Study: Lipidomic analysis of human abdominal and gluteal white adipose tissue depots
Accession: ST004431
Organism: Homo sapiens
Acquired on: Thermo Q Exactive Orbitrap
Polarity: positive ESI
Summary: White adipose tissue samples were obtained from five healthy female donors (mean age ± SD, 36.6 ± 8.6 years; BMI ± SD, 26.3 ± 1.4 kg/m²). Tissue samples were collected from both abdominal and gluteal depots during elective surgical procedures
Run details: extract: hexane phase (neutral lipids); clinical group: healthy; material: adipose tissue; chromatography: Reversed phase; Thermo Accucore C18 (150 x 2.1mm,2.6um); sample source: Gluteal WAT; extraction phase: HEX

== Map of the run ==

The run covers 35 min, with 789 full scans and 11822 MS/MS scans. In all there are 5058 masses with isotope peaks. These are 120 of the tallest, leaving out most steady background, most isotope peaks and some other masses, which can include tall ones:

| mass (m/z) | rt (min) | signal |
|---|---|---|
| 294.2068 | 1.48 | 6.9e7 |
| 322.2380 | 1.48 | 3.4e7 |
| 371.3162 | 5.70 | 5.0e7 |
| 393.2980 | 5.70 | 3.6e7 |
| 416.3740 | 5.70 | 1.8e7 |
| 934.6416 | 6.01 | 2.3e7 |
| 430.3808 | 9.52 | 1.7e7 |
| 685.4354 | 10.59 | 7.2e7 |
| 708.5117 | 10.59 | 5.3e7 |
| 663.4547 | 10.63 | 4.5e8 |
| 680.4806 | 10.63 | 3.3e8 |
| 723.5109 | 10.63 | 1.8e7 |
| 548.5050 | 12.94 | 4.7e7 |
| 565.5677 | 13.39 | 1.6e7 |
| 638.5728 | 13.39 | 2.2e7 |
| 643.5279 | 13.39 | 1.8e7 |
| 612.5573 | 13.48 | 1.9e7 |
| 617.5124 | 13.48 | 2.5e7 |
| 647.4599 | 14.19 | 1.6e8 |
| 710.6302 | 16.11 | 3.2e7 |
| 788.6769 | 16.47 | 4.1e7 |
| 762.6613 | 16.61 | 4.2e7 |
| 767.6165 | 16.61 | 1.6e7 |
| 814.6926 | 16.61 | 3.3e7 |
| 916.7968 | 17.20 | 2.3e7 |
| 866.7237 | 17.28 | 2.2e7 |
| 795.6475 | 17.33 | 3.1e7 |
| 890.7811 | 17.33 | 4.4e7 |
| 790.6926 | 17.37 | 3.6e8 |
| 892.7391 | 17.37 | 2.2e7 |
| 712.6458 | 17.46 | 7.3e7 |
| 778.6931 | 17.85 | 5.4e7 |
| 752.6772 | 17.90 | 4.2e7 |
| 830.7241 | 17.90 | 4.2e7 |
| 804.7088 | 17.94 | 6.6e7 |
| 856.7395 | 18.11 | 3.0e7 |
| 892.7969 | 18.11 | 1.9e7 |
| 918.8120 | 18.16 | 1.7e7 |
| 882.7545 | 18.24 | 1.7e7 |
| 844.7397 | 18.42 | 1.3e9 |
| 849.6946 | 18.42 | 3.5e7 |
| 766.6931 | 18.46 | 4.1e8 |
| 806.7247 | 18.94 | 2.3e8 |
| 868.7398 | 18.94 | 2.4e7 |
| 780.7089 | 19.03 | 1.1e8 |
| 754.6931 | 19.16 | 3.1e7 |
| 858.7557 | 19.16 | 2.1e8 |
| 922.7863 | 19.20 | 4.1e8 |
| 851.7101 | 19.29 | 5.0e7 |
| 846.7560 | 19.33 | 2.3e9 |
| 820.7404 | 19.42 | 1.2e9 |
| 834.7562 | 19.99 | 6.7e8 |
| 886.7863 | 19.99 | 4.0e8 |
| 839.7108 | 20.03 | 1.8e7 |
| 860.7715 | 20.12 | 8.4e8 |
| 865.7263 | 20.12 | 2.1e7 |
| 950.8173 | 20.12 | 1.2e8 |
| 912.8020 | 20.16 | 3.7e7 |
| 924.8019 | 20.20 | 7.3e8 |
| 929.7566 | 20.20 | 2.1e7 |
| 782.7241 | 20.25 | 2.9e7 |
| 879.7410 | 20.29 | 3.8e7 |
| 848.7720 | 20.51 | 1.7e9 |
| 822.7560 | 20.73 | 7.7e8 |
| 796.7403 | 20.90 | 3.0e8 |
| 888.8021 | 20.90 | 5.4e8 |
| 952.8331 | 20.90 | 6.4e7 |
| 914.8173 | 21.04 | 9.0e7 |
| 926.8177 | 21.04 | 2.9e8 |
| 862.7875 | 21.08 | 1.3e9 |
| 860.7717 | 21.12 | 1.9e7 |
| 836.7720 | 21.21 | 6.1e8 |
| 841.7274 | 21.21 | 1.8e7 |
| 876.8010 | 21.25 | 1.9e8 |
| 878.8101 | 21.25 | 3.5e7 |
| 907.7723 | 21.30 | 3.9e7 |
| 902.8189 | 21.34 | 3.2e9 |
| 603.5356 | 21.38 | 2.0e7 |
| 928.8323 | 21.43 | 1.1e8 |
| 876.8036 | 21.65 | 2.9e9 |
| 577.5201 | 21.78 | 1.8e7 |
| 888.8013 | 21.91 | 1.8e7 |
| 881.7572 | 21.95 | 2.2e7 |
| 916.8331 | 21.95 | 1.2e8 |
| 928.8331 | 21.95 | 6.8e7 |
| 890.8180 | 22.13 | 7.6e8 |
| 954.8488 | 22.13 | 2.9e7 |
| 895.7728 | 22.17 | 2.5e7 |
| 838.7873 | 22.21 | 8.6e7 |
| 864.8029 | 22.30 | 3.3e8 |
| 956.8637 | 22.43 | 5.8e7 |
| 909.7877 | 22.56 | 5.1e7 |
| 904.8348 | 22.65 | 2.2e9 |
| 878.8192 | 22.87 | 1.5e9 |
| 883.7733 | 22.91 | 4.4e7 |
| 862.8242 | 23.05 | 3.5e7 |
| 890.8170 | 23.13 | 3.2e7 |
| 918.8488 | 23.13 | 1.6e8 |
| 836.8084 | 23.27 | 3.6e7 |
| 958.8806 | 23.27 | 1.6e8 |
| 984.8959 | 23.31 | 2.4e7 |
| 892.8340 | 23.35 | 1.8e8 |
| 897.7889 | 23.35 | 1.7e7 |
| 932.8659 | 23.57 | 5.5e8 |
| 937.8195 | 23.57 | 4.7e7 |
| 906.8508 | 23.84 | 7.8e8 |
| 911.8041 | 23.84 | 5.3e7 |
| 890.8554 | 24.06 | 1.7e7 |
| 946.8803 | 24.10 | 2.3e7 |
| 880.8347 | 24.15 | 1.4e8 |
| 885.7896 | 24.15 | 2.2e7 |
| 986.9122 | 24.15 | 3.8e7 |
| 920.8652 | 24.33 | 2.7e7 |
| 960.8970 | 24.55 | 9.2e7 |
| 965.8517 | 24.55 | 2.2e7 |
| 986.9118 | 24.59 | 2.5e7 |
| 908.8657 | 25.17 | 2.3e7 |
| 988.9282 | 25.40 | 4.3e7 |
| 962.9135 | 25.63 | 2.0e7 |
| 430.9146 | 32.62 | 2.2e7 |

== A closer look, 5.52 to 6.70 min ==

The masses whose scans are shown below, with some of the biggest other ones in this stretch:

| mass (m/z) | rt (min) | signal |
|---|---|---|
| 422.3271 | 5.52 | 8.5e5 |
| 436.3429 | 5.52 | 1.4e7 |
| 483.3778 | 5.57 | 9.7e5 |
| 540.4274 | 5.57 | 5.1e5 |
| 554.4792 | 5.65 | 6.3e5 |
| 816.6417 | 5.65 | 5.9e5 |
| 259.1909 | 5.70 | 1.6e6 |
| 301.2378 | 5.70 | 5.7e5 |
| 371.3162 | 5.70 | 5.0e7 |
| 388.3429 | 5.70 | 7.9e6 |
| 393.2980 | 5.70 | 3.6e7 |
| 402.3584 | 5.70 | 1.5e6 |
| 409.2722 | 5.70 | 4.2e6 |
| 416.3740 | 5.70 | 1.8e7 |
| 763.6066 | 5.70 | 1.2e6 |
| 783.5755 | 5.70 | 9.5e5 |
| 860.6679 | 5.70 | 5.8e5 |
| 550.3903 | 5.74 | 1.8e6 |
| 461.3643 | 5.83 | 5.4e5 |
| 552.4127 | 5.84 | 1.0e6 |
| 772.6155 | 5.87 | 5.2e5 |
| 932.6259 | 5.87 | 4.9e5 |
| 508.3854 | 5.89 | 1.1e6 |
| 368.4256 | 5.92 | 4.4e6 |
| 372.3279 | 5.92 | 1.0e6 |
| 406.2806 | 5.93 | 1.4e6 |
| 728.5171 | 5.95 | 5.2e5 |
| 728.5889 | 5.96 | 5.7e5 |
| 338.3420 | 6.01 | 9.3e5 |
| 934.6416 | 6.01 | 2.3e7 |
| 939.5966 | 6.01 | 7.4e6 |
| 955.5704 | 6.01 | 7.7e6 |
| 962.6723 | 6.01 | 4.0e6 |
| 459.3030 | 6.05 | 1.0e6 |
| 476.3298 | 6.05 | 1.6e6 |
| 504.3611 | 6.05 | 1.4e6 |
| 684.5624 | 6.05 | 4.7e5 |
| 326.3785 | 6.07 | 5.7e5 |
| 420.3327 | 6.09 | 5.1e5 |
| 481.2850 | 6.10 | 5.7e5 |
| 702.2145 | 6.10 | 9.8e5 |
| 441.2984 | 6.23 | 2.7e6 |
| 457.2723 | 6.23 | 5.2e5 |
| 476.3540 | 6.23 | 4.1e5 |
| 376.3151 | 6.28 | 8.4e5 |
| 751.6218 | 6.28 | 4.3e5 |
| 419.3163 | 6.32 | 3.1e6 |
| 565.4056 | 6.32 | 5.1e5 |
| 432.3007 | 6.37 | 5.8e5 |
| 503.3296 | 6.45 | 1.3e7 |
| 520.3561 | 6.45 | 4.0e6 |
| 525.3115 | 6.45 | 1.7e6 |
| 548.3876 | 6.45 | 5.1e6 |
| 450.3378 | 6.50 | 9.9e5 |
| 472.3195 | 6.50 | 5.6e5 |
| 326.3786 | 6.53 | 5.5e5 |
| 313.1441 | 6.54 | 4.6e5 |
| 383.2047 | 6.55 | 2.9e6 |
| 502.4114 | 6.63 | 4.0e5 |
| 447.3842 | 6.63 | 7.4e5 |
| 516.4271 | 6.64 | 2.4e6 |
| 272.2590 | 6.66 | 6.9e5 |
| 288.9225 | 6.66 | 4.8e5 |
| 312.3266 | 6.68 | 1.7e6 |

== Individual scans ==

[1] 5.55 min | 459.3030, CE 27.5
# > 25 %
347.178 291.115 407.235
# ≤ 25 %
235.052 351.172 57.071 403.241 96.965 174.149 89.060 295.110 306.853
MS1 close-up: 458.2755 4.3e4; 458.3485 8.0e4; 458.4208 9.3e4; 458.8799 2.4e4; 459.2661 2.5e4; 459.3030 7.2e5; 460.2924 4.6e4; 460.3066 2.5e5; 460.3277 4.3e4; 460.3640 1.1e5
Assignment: Tentatively bis(2,4-ditert-butylphenyl) hydrogen phosphite, CC(C)(C)c1ccc(OP(O)Oc2ccc(C(C)(C)C)cc2C(C)(C)C)c(C(C)(C)C)c1 (C28H43O3P, [M+H]+). Class: Benzene and substituted derivatives.
Structure candidates for C28H43O3P [M+H]+, most likely first: bis(2,4-ditert-butylphenyl) hydrogen phosphite, CC(C)(C)c1ccc(OP(O)Oc2ccc(C(C)(C)C)cc2C(C)(C)C)c(C(C)(C)C)c1 (60%) | other (40%)
Annotated peaks: m/z 57.071 C4H9+ | m/z 235.052 C12H12O3P+ | m/z 291.115 C16H20O3P+ | m/z 347.178 C20H28O3P+ | m/z 403.241 C24H36O3P+ loss of C4H8

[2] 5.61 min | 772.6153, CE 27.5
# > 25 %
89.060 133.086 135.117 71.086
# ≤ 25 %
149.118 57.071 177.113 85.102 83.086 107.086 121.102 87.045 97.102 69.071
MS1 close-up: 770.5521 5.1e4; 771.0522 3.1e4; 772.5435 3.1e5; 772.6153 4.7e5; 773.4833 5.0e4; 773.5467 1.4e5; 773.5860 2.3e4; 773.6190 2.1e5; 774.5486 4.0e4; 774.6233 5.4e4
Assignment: [M+NH4]+ of C40H82O12; a weak lead is CCCCCCCCCCCCCCCCCCOCCOCCOCCOCCOCCOCCOCCOCCOCCOCCOCCO or something close to it.
Structure candidates for C40H82O12 [M+NH4]+, most likely first: CCCCCCCCCCCCCCCCCCOCCOCCOCCOCCOCCOCCOCCOCCOCCOCCOCCO (41%) | CCCCCCCCCCCCCCOCC(C)OCC(C)OCC(C)OCC(C)OCCOCCOCCOCCOCCOCCOCCO (in silico) (4%) | other (55%)
Annotated peaks: m/z 57.071 C4H9+ | m/z 69.071 C5H9+ | m/z 71.086 C5H11+ | m/z 83.086 C6H11+ | m/z 85.102 C6H13+ | m/z 87.045 C4H7O2+ | m/z 89.060 C4H9O2+ | m/z 97.102 C7H13+ | m/z 107.086 C8H11+ | m/z 133.086 C6H13O3+ | m/z 177.113 C8H17O4+

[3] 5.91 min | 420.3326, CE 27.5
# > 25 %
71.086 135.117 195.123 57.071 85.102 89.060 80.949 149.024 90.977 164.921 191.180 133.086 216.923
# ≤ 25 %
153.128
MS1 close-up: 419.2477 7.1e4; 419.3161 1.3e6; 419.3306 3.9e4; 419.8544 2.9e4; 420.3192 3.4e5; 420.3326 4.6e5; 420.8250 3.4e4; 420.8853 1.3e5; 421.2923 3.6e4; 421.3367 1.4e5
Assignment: Tentative composition C22H46NO6+. The spectrum may be mixed.
Annotated peaks: m/z 57.071 C4H9+ | m/z 71.086 C5H11+ | m/z 85.102 C6H13+ | m/z 153.128 C10H17O+ | m/z 191.180 C14H23+ | m/z 195.123 C8H19O5+

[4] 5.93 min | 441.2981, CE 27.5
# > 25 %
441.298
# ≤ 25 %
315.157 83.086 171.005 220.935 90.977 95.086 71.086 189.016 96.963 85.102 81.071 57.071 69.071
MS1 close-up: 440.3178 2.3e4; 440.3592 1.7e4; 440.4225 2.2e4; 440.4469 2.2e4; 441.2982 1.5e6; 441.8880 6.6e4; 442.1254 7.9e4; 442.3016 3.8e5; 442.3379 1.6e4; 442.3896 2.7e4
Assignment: The ion is C26H42NaO4+.

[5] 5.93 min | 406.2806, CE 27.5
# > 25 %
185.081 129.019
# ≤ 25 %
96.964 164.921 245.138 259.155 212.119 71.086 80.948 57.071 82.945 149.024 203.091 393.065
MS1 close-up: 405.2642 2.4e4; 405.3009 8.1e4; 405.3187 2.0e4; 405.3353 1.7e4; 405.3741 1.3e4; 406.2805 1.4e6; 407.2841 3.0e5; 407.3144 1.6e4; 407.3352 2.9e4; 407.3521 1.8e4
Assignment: [M+NH4]+ of C20H36O7; a weak lead is CCCCCCOC(=O)C(O)(CC(=O)OCCCC)CC(=O)OCCCC or something close to it. Class: Carboxylic acids and derivatives.
Structure candidates for C20H36O7 [M+NH4]+, most likely first: CCCCCCOC(=O)C(O)(CC(=O)OCCCC)CC(=O)OCCCC (41%) | CCCCCCOC(=O)CC(O)(CC(=O)OCCCC)C(=O)OCCCC (in silico) (7%) | other (52%)
Annotated peaks: m/z 57.071 C4H9+ | m/z 71.086 C5H11+ | m/z 129.019 C5H5O4+ | m/z 149.024 C8H5O3+ | m/z 185.081 C9H13O4+ | m/z 259.155 C13H23O5+

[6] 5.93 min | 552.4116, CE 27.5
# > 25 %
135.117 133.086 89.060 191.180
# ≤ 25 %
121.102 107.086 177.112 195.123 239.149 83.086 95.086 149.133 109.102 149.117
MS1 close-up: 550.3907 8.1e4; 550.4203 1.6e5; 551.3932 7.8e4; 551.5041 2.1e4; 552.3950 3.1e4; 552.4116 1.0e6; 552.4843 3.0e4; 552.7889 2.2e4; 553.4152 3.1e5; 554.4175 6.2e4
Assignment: Tentative composition C28H58NO9+.
Annotated peaks: m/z 83.086 C6H11+ | m/z 89.060 C4H9O2+ | m/z 95.086 C7H11+ | m/z 107.086 C8H11+ | m/z 109.102 C8H13+ | m/z 133.086 C6H13O3+ | m/z 177.112 C8H17O4+ | m/z 191.180 C14H23+ | m/z 195.123 C8H19O5+ | m/z 239.149 C10H23O6+

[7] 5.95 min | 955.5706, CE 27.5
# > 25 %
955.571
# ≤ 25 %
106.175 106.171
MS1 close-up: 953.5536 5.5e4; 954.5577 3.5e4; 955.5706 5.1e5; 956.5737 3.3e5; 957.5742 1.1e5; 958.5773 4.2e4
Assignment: Tentative composition C56H84KO10+. This ion alone may not settle the call.

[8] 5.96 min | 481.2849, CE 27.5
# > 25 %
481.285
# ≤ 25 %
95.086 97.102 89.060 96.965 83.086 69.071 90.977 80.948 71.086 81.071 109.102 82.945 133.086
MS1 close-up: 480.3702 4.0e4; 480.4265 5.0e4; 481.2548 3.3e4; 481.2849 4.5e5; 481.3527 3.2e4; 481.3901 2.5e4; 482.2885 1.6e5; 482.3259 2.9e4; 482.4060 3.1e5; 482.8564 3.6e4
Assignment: This mass peaks at the same time as that of scan 1, and the two masses fit one molecule, C28H43O3P, as [M+H]+ there and [M+Na]+ here. So this ion is probably C28H43NaO3P+.

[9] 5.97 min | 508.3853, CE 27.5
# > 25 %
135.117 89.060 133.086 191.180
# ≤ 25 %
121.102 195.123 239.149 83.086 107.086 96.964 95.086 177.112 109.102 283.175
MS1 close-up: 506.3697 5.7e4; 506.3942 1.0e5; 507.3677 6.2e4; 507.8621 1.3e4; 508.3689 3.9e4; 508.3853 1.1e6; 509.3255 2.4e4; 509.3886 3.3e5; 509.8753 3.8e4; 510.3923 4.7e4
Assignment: Likely formula C26H50O8 ([M+NH4]+, ion C26H54NO8+).
Annotated peaks: m/z 83.086 C6H11+ | m/z 89.060 C4H9O2+ | m/z 95.086 C7H11+ | m/z 107.086 C8H11+ | m/z 109.102 C8H13+ | m/z 133.086 C6H13O3+ | m/z 177.112 C8H17O4+ | m/z 191.180 C14H23+ | m/z 195.123 C8H19O5+ | m/z 239.149 C10H23O6+

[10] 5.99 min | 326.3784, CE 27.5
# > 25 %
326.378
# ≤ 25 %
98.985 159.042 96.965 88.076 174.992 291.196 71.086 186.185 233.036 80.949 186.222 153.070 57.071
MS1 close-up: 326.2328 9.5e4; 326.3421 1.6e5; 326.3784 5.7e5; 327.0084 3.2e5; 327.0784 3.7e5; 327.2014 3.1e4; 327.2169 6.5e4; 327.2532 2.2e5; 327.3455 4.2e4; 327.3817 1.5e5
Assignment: Tentative composition C22H48N+.

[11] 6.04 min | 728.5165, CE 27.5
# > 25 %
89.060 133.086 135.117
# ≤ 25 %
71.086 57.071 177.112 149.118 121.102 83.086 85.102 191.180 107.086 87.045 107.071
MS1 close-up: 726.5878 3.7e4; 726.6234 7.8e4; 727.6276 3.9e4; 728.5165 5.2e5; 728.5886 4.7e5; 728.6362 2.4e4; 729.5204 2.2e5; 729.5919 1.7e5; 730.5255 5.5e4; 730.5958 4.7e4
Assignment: Tentative composition C36H74NO13+. This spectrum alone may not be enough to confirm it.
Structure candidates for C36H70O13 [M+NH4]+, most likely first: CCCCCCCCCC(=O)OCCOCCOCCOCCOCCOCCOCCOCCOCCOCCOC(=O)CCCCC (12%) | CCCCC(CC)C(=O)OCCOCCOCCOCCOCCOCCOCCOCCOCCOCCOC(=O)C(CC)CCCC (8%) | CCCCCCCC(=O)OCCOCCOCCOCCOCCOCCOCCOCCOCCOCCOC(=O)C(CC)CCCC (4%) | other (76%)
Annotated peaks: m/z 57.071 C4H9+ | m/z 71.086 C5H11+ | m/z 83.086 C6H11+ | m/z 85.102 C6H13+ | m/z 87.045 C4H7O2+ | m/z 89.060 C4H9O2+ | m/z 107.071 C4H11O3+ | m/z 107.086 C8H11+ | m/z 133.086 C6H13O3+ | m/z 177.112 C8H17O4+ | m/z 191.180 C14H23+

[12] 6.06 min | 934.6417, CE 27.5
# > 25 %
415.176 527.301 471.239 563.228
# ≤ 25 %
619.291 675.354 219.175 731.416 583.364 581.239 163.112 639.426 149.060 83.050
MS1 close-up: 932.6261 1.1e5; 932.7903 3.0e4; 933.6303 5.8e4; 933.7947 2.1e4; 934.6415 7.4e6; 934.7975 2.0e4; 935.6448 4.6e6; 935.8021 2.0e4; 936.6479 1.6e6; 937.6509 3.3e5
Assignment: Comes out with scan 7, and together they fit one molecule, C56H84O10, as [M+K]+ there and [M+NH4]+ here. Tentatively CC(C)(C)c1cc(CCC(=O)OCC(CO)(COC(=O)CCc2cc(C(C)(C)C)c(O)c(C(C)(C)C)c2)COC(=O)CCc2cc(C(C)(C)C)c(O)c(C(C)(C)C)c2)cc(C(C)(C)C)c1O (C56H84O10, [M+NH4]+).
Structure candidates for C56H84O10 [M+NH4]+, most likely first: CC(C)(C)c1cc(CCC(=O)OCC(CO)(COC(=O)CCc2cc(C(C)(C)C)c(O)c(C(C)(C)C)c2)COC(=O)CCc2cc(C(C)(C)C)c(O)c(C(C)(C)C)c2)cc(C(C)(C)C)c1O (70%) | other (30%)
Annotated peaks: m/z 83.050 C5H7O+ | m/z 149.060 C9H9O2+ | m/z 163.112 C11H15O+ | m/z 219.175 C15H23O+ | m/z 415.176 C23H27O7+ | m/z 471.239 C27H35O7+ | m/z 527.301 C31H43O7+ | m/z 581.239 C32H37O10+ | m/z 583.364 C35H51O7+ | m/z 639.426 C39H59O7+

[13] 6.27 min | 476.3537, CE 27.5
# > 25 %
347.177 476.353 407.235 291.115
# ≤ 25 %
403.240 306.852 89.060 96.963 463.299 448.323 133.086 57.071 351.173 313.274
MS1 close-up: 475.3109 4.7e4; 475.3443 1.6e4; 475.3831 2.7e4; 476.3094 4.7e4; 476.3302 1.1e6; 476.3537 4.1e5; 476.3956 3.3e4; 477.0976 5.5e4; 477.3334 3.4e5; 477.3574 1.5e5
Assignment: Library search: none. Formula: undetermined. Low-mass fragments fit 89.060 C4H9O2+, 57.071 C4H9+. The spectrum may be mixed.

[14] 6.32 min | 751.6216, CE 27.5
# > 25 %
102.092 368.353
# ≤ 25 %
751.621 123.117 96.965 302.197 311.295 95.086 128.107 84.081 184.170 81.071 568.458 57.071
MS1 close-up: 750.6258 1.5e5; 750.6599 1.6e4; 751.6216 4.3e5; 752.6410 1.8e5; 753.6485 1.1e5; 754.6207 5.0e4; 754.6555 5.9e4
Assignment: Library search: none. Candidate ion formulas, none certain: C44H83N2O7+ 0.20. Low-mass fragments fit 128.107 C7H14NO+, 102.092 C5H12NO+, 95.086 C7H11+.

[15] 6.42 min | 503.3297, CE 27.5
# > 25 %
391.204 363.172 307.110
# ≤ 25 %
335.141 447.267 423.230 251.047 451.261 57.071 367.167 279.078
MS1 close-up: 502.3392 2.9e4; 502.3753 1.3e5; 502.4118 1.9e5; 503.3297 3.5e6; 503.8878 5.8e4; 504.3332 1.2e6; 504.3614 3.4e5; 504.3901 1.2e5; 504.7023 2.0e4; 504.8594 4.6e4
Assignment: Tentatively bis(2,4-ditert-butylphenyl) ethyl phosphate, CCOP(=O)(Oc1ccc(C(C)(C)C)cc1C(C)(C)C)Oc1ccc(C(C)(C)C)cc1C(C)(C)C (C30H47O4P, [M+H]+). Class: Organic phosphoric acids and derivatives.
Structure candidates for C30H47O4P [M+H]+, most likely first: bis(2,4-ditert-butylphenyl) ethyl phosphate, CCOP(=O)(Oc1ccc(C(C)(C)C)cc1C(C)(C)C)Oc1ccc(C(C)(C)C)cc1C(C)(C)C (66%) | other (34%)
Annotated peaks: m/z 57.071 C4H9+ | m/z 251.047 C12H12O4P+ | m/z 391.204 C22H32O4P+ | m/z 447.267 C26H40O4P+ loss of C4H8

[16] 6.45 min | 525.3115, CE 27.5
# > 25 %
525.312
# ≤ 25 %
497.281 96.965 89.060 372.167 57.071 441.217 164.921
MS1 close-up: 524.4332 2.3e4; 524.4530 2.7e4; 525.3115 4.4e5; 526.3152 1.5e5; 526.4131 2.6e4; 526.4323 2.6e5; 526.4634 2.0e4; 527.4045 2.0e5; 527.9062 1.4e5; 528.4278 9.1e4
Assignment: Elutes with scan 15, and together they fit one molecule, C30H47O4P, as [M+H]+ there and [M+Na]+ here. Tentatively bis(2,4-ditert-butylphenyl) ethyl phosphate, CCOP(=O)(Oc1ccc(C(C)(C)C)cc1C(C)(C)C)Oc1ccc(C(C)(C)C)cc1C(C)(C)C (C30H47O4P, [M+Na]+). Class: Organic phosphoric acids and derivatives. This ion alone may not settle the call.
Annotated peaks: m/z 57.071 C4H9+ | m/z 441.217 C24H35NaO4P+ loss of C6H12 | m/z 497.281 C28H43NaO4P+ loss of C2H4 | m/z 525.312 C30H47NaO4P+ (precursor)

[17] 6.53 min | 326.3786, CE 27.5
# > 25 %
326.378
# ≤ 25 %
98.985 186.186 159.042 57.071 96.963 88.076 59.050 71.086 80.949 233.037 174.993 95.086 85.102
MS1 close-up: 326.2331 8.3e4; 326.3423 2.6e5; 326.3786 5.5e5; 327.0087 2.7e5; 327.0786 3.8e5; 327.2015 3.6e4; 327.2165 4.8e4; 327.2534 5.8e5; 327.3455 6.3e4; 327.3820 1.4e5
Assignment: Tentative composition C22H48N+.

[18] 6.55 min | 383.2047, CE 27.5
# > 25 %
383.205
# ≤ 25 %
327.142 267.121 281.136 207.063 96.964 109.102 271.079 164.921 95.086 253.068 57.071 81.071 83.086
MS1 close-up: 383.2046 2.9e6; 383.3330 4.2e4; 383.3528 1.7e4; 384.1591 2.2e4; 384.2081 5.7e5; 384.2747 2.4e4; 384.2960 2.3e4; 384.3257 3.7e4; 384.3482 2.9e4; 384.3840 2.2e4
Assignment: Likely Tributyl citrate, CCCCOC(=O)CC(O)(CC(=O)OCCCC)C(=O)OCCCC (C18H32O7, [M+Na]+). Class: Carboxylic acids and derivatives.
Structure candidates for C18H32O7 [M+Na]+, most likely first: Tributyl citrate, CCCCOC(=O)CC(O)(CC(=O)OCCCC)C(=O)OCCCC (89%) | tris(2-methylpropyl) 2-hydroxypropane-1,2,3-tricarboxylate, CC(C)COC(=O)CC(O)(CC(=O)OCC(C)C)C(=O)OCC(C)C (6%) | other (5%)
Annotated peaks: m/z 57.071 C4H9+ | m/z 95.086 C7H11+ | m/z 109.102 C8H13+ | m/z 207.063 C9H12NaO4+ | m/z 267.121 C12H20NaO5+ | m/z 271.079 C10H16NaO7+ | m/z 281.136 C13H22NaO5+ | m/z 327.142 C14H24NaO7+ loss of C4H8 | m/z 383.205 C18H32NaO7+ (precursor)

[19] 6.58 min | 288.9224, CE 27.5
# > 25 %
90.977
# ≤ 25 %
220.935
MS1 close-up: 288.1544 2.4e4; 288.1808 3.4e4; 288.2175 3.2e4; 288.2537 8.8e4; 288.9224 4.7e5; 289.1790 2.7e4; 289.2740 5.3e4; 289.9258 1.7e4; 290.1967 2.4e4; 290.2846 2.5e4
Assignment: Likely inorganic or metal-containing ion.

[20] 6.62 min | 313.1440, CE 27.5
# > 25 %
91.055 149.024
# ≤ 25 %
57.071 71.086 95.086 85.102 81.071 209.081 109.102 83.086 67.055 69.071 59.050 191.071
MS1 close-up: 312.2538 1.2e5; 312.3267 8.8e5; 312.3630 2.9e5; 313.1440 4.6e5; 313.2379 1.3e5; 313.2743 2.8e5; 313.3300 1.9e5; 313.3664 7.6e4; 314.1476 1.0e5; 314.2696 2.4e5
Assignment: Likely Benzyl butyl phthalate, CCCCOC(=O)c1ccccc1C(=O)OCc1ccccc1 or a close isomer (C19H20O4, [M+H]+). Class: Benzene and substituted derivatives. The spectrum may be mixed.
Annotated peaks: m/z 57.071 C4H9+ | m/z 59.050 C3H7O+ | m/z 67.055 C5H7+ | m/z 69.071 C5H9+ | m/z 71.086 C5H11+ | m/z 81.071 C6H9+ | m/z 83.086 C6H11+ | m/z 85.102 C6H13+ | m/z 91.055 C7H7+ | m/z 95.086 C7H11+ | m/z 109.102 C8H13+ | m/z 149.024 C8H5O3+ | m/z 191.071 C11H11O3+ | m/z 209.081 C11H13O4+

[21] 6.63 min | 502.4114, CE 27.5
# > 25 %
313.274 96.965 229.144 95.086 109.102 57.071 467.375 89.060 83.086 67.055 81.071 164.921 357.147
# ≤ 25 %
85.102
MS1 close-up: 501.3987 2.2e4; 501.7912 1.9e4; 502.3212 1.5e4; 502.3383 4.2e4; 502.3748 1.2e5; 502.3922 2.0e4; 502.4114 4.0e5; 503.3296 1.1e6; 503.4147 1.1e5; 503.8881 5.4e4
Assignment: Tentative composition C28H56NO6+. Class: Glycerolipids.
Annotated peaks: m/z 57.071 C4H9+ | m/z 67.055 C5H7+ | m/z 81.071 C6H9+ | m/z 83.086 C6H11+ | m/z 85.102 C6H13+ | m/z 95.086 C7H11+ | m/z 109.102 C8H13+ | m/z 229.144 C12H21O4+ | m/z 467.375 C28H51O5+ loss of H2O + NH3

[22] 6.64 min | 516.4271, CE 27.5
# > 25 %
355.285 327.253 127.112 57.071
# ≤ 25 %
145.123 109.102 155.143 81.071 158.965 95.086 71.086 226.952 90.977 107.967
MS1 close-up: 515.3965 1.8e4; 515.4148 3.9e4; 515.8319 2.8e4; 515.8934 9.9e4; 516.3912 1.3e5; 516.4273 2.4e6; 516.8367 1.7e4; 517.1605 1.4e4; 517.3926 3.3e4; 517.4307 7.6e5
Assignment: The ion is C29H58NO6+. Class: Glycerolipids.
Annotated peaks: m/z 57.071 C4H9+ | m/z 71.086 C5H11+ | m/z 81.071 C6H9+ | m/z 95.086 C7H11+ | m/z 109.102 C8H13+ | m/z 127.112 C8H15O+ | m/z 145.123 C8H17O2+ | m/z 155.143 C10H19O+ | m/z 327.253 C19H35O4+

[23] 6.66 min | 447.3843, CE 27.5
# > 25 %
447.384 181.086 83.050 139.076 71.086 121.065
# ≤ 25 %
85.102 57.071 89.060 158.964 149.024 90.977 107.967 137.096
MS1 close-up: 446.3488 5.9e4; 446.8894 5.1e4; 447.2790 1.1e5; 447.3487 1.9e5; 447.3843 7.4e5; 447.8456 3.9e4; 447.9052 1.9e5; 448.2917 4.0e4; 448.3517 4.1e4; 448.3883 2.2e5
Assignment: Tentative composition C29H51O3+.
Structure candidates for C29H50O3 [M+H]+, most likely first: CC1=C(C)C(=O)C2(CCC(C)CCCC(C)CCCC(C)CCCC(C)C)OC2(C)C1=O (15%) | Tocopherylquinone, CC1=C(C)C(=O)C(CCC(C)(O)CCCC(C)CCCC(C)CCCC(C)C)=C(C)C1=O (10%) | CC1=C(C)C2=C(CCC(C)(CCCC(C)CCCC(C)CCCC(C)C)O2)C(C)(O)C1=O (8%) | CC1=C(C)C(C)(O)C(=O)C2=C1OC(C)(CCCC(C)CCCC(C)CCCC(C)C)CC2 (4%) | other (63%)
Annotated peaks: m/z 57.071 C4H9+ | m/z 71.086 C5H11+ | m/z 83.050 C5H7O+ | m/z 85.102 C6H13+ | m/z 121.065 C8H9O+ | m/z 137.096 C9H13O+ | m/z 139.076 C8H11O2+ | m/z 181.086 C10H13O3+ | m/z 447.384 C29H51O3+ (precursor)

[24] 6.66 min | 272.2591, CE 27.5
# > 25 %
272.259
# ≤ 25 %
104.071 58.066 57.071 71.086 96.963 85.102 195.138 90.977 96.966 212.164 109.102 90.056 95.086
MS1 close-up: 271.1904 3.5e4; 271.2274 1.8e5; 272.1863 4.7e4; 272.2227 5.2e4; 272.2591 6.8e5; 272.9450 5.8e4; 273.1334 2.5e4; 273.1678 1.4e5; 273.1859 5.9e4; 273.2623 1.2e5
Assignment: [M+H]+ of C16H33NO2; a weak lead is 2-(Dodecyldimethylammonio)acetate, CCCCCCCCCCCC[N+](C)(C)CC(=O)[O-] or something close to it. Class: Carboxylic acids and derivatives.
Annotated peaks: m/z 57.071 C4H9+ | m/z 58.066 C3H8N+ | m/z 71.086 C5H11+ | m/z 85.102 C6H13+ | m/z 104.071 C4H10NO2+ | m/z 109.102 C8H13+ | m/z 272.259 C16H34NO2+ (precursor)

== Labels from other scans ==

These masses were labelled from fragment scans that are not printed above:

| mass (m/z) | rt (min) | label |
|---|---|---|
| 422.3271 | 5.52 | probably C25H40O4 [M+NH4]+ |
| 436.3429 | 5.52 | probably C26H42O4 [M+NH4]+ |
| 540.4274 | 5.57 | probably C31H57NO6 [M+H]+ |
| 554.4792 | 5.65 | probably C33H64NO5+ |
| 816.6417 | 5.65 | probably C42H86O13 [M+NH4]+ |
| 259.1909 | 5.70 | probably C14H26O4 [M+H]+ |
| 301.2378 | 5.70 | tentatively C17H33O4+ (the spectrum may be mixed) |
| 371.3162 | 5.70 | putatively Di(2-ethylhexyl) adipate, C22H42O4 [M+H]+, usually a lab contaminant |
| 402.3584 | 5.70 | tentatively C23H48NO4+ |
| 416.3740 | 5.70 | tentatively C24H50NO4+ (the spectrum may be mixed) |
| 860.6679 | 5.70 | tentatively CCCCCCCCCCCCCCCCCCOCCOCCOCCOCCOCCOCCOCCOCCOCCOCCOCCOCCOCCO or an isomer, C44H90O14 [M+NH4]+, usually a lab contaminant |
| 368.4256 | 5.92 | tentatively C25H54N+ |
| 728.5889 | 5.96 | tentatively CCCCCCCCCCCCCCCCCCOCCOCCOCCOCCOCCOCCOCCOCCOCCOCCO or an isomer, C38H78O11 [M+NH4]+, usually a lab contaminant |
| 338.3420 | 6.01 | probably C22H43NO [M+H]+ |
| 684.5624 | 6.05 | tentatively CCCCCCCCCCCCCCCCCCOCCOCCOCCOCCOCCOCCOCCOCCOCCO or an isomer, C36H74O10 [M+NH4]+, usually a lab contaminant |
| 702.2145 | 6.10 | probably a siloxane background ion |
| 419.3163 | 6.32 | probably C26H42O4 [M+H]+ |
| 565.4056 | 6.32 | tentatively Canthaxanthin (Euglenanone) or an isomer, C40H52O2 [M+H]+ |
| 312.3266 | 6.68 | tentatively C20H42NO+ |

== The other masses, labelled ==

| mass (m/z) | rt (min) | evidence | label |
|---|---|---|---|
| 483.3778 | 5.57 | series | probably an ethoxylated polymer, one of a series with steps of C2H4O |
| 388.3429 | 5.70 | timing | probably [M+NH4]+ of the molecule that gives 371.3162 (putatively Di(2-ethylhexyl) adipate), usually a lab contaminant |
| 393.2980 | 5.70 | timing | probably [M+Na]+ of the molecule that gives 371.3162 (putatively Di(2-ethylhexyl) adipate), usually a lab contaminant |
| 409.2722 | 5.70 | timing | probably [M+K]+ of the molecule that gives 371.3162 (putatively Di(2-ethylhexyl) adipate), usually a lab contaminant |
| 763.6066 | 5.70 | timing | probably [2M+Na]+ of the molecule that gives 371.3162 (putatively Di(2-ethylhexyl) adipate), usually a lab contaminant |
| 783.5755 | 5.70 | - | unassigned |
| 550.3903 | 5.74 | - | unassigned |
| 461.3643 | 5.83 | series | probably an ethoxylated polymer, one of a series with steps of C2H4O |
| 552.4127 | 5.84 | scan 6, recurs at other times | tentatively C28H58NO9+ (perhaps background, or a peak's tail) |
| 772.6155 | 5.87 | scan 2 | tentatively CCCCCCCCCCCCCCCCCCOCCOCCOCCOCCOCCOCCOCCOCCOCCOCCOCCO or an isomer, C40H82O12 [M+NH4]+, usually a lab contaminant |
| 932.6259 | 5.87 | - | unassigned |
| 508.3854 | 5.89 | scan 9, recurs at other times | probably C26H50O8 [M+NH4]+ (perhaps background, or a peak's tail) |
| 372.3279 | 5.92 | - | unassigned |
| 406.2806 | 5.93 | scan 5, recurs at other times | tentatively CCCCCCOC(=O)C(O)(CC(=O)OCCCC)CC(=O)OCCCC or an isomer, C20H36O7 [M+NH4]+, usually a lab contaminant (perhaps background, or a peak's tail) |
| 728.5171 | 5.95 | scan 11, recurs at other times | tentatively C36H74NO13+ (perhaps background, or a peak's tail) |
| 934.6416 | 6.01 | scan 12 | tentatively CC(C)(C)c1cc(CCC(=O)OCC(CO)(COC(=O)CCc2cc(C(C)(C)C)c(O)c(C(C)(C)C)c2)COC(=O)CCc2cc(C(C)(C)C)c(O)c(C(C)(C)C)c2)cc(C(C)(C)C)c1O, C56H84O10 [M+NH4]+, usually a lab contaminant |
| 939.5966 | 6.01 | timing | probably [M+Na]+ of the molecule that gives 934.6416 (C56H84O10), usually a lab contaminant |
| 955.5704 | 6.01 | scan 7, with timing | probably [M+K]+ of the molecule that gives 934.6416 (C56H84O10), usually a lab contaminant |
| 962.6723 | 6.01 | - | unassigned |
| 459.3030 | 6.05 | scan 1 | tentatively bis(2,4-ditert-butylphenyl) hydrogen phosphite, C28H43O3P [M+H]+, usually a lab contaminant |
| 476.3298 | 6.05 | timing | probably [M+NH4]+ of the molecule that gives 459.3030 (C28H43O3P), usually a lab contaminant |
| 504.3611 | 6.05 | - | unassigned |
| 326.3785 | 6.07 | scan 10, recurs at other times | tentatively C22H48N+ (perhaps background, or a peak's tail) |
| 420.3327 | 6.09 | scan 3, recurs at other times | tentatively C22H46NO6+ (the spectrum may be mixed) (perhaps background, or a peak's tail) |
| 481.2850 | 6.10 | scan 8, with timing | probably [M+Na]+ of the molecule that gives 459.3030 (C28H43O3P), usually a lab contaminant |
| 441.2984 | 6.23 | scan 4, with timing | probably [M+Na]+ of the molecule that gives 419.3163 (C26H42O4) |
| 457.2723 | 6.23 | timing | probably [M+K]+ of the molecule that gives 419.3163 (C26H42O4) |
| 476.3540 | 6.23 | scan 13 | unassigned |
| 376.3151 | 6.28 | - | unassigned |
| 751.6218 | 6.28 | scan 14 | unassigned |
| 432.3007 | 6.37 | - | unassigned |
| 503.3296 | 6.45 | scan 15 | tentatively bis(2,4-ditert-butylphenyl) ethyl phosphate, C30H47O4P [M+H]+, usually a lab contaminant |
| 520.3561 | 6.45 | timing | probably [M+NH4]+ of the molecule that gives 503.3296 (tentatively bis(2,4-ditert-butylphenyl) ethyl phosphate), usually a lab contaminant |
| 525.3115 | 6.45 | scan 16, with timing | probably [M+Na]+ of the molecule that gives 503.3296 (tentatively bis(2,4-ditert-butylphenyl) ethyl phosphate), usually a lab contaminant |
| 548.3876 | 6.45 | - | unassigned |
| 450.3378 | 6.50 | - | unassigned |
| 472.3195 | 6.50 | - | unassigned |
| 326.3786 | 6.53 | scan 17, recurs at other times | tentatively C22H48N+ (perhaps background, or a peak's tail) |
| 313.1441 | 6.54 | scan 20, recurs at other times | likely Benzyl butyl phthalate or an isomer, C19H20O4 [M+H]+ (the spectrum may be mixed), usually a lab contaminant (perhaps background, or a peak's tail) |
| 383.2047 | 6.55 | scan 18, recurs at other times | likely Tributyl citrate, C18H32O7 [M+Na]+, usually a lab contaminant (perhaps background, or a peak's tail) |
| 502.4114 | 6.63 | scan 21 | tentatively C28H56NO6+ |
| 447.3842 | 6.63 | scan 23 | tentatively C29H51O3+ |
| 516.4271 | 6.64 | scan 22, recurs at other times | C29H58NO6+ (perhaps background, or a peak's tail) |
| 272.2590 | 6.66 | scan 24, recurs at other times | tentatively 2-(Dodecyldimethylammonio)acetate or an isomer, C16H33NO2 [M+H]+, usually a lab contaminant (perhaps background, or a peak's tail) |
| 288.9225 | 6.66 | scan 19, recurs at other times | probably an inorganic or metal-containing ion (perhaps background, or a peak's tail) |

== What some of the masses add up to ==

- At 5.70 min, 5 masses probably come from one molecule, putatively Di(2-ethylhexyl) adipate (C22H42O4), usually a lab contaminant: 371.3162 [M+H]+, 393.2980 [M+Na]+, 388.3429 [M+NH4]+, 409.2722 [M+K]+ and 763.6066 [2M+Na]+.
- At 6.01 min, 3 masses probably come from one molecule, tentatively CC(C)(C)c1cc(CCC(=O)OCC(CO)(COC(=O)CCc2cc(C(C)(C)C)c(O)c(C(C)(C)C)c2)COC(=O)CCc2cc(C(C)(C)C)c(O)c(C(C)(C)C)c2)cc(C(C)(C)C)c1O (C56H84O10), usually a lab contaminant: 934.6416 [M+NH4]+, 939.5966 [M+Na]+ and 955.5704 [M+K]+.
- At 6.05 min, 3 masses probably come from one molecule, tentatively bis(2,4-ditert-butylphenyl) hydrogen phosphite (C28H43O3P), usually a lab contaminant: 459.3030 [M+H]+, 481.2850 [M+Na]+ and 476.3298 [M+NH4]+.
- At 6.32 min, 3 masses probably come from one molecule, C26H42O4: 419.3163 [M+H]+, 441.2984 [M+Na]+ and 457.2723 [M+K]+.
- At 6.45 min, 3 masses probably come from one molecule, tentatively bis(2,4-ditert-butylphenyl) ethyl phosphate (C30H47O4P), usually a lab contaminant: 503.3296 [M+H]+, 525.3115 [M+Na]+ and 520.3561 [M+NH4]+.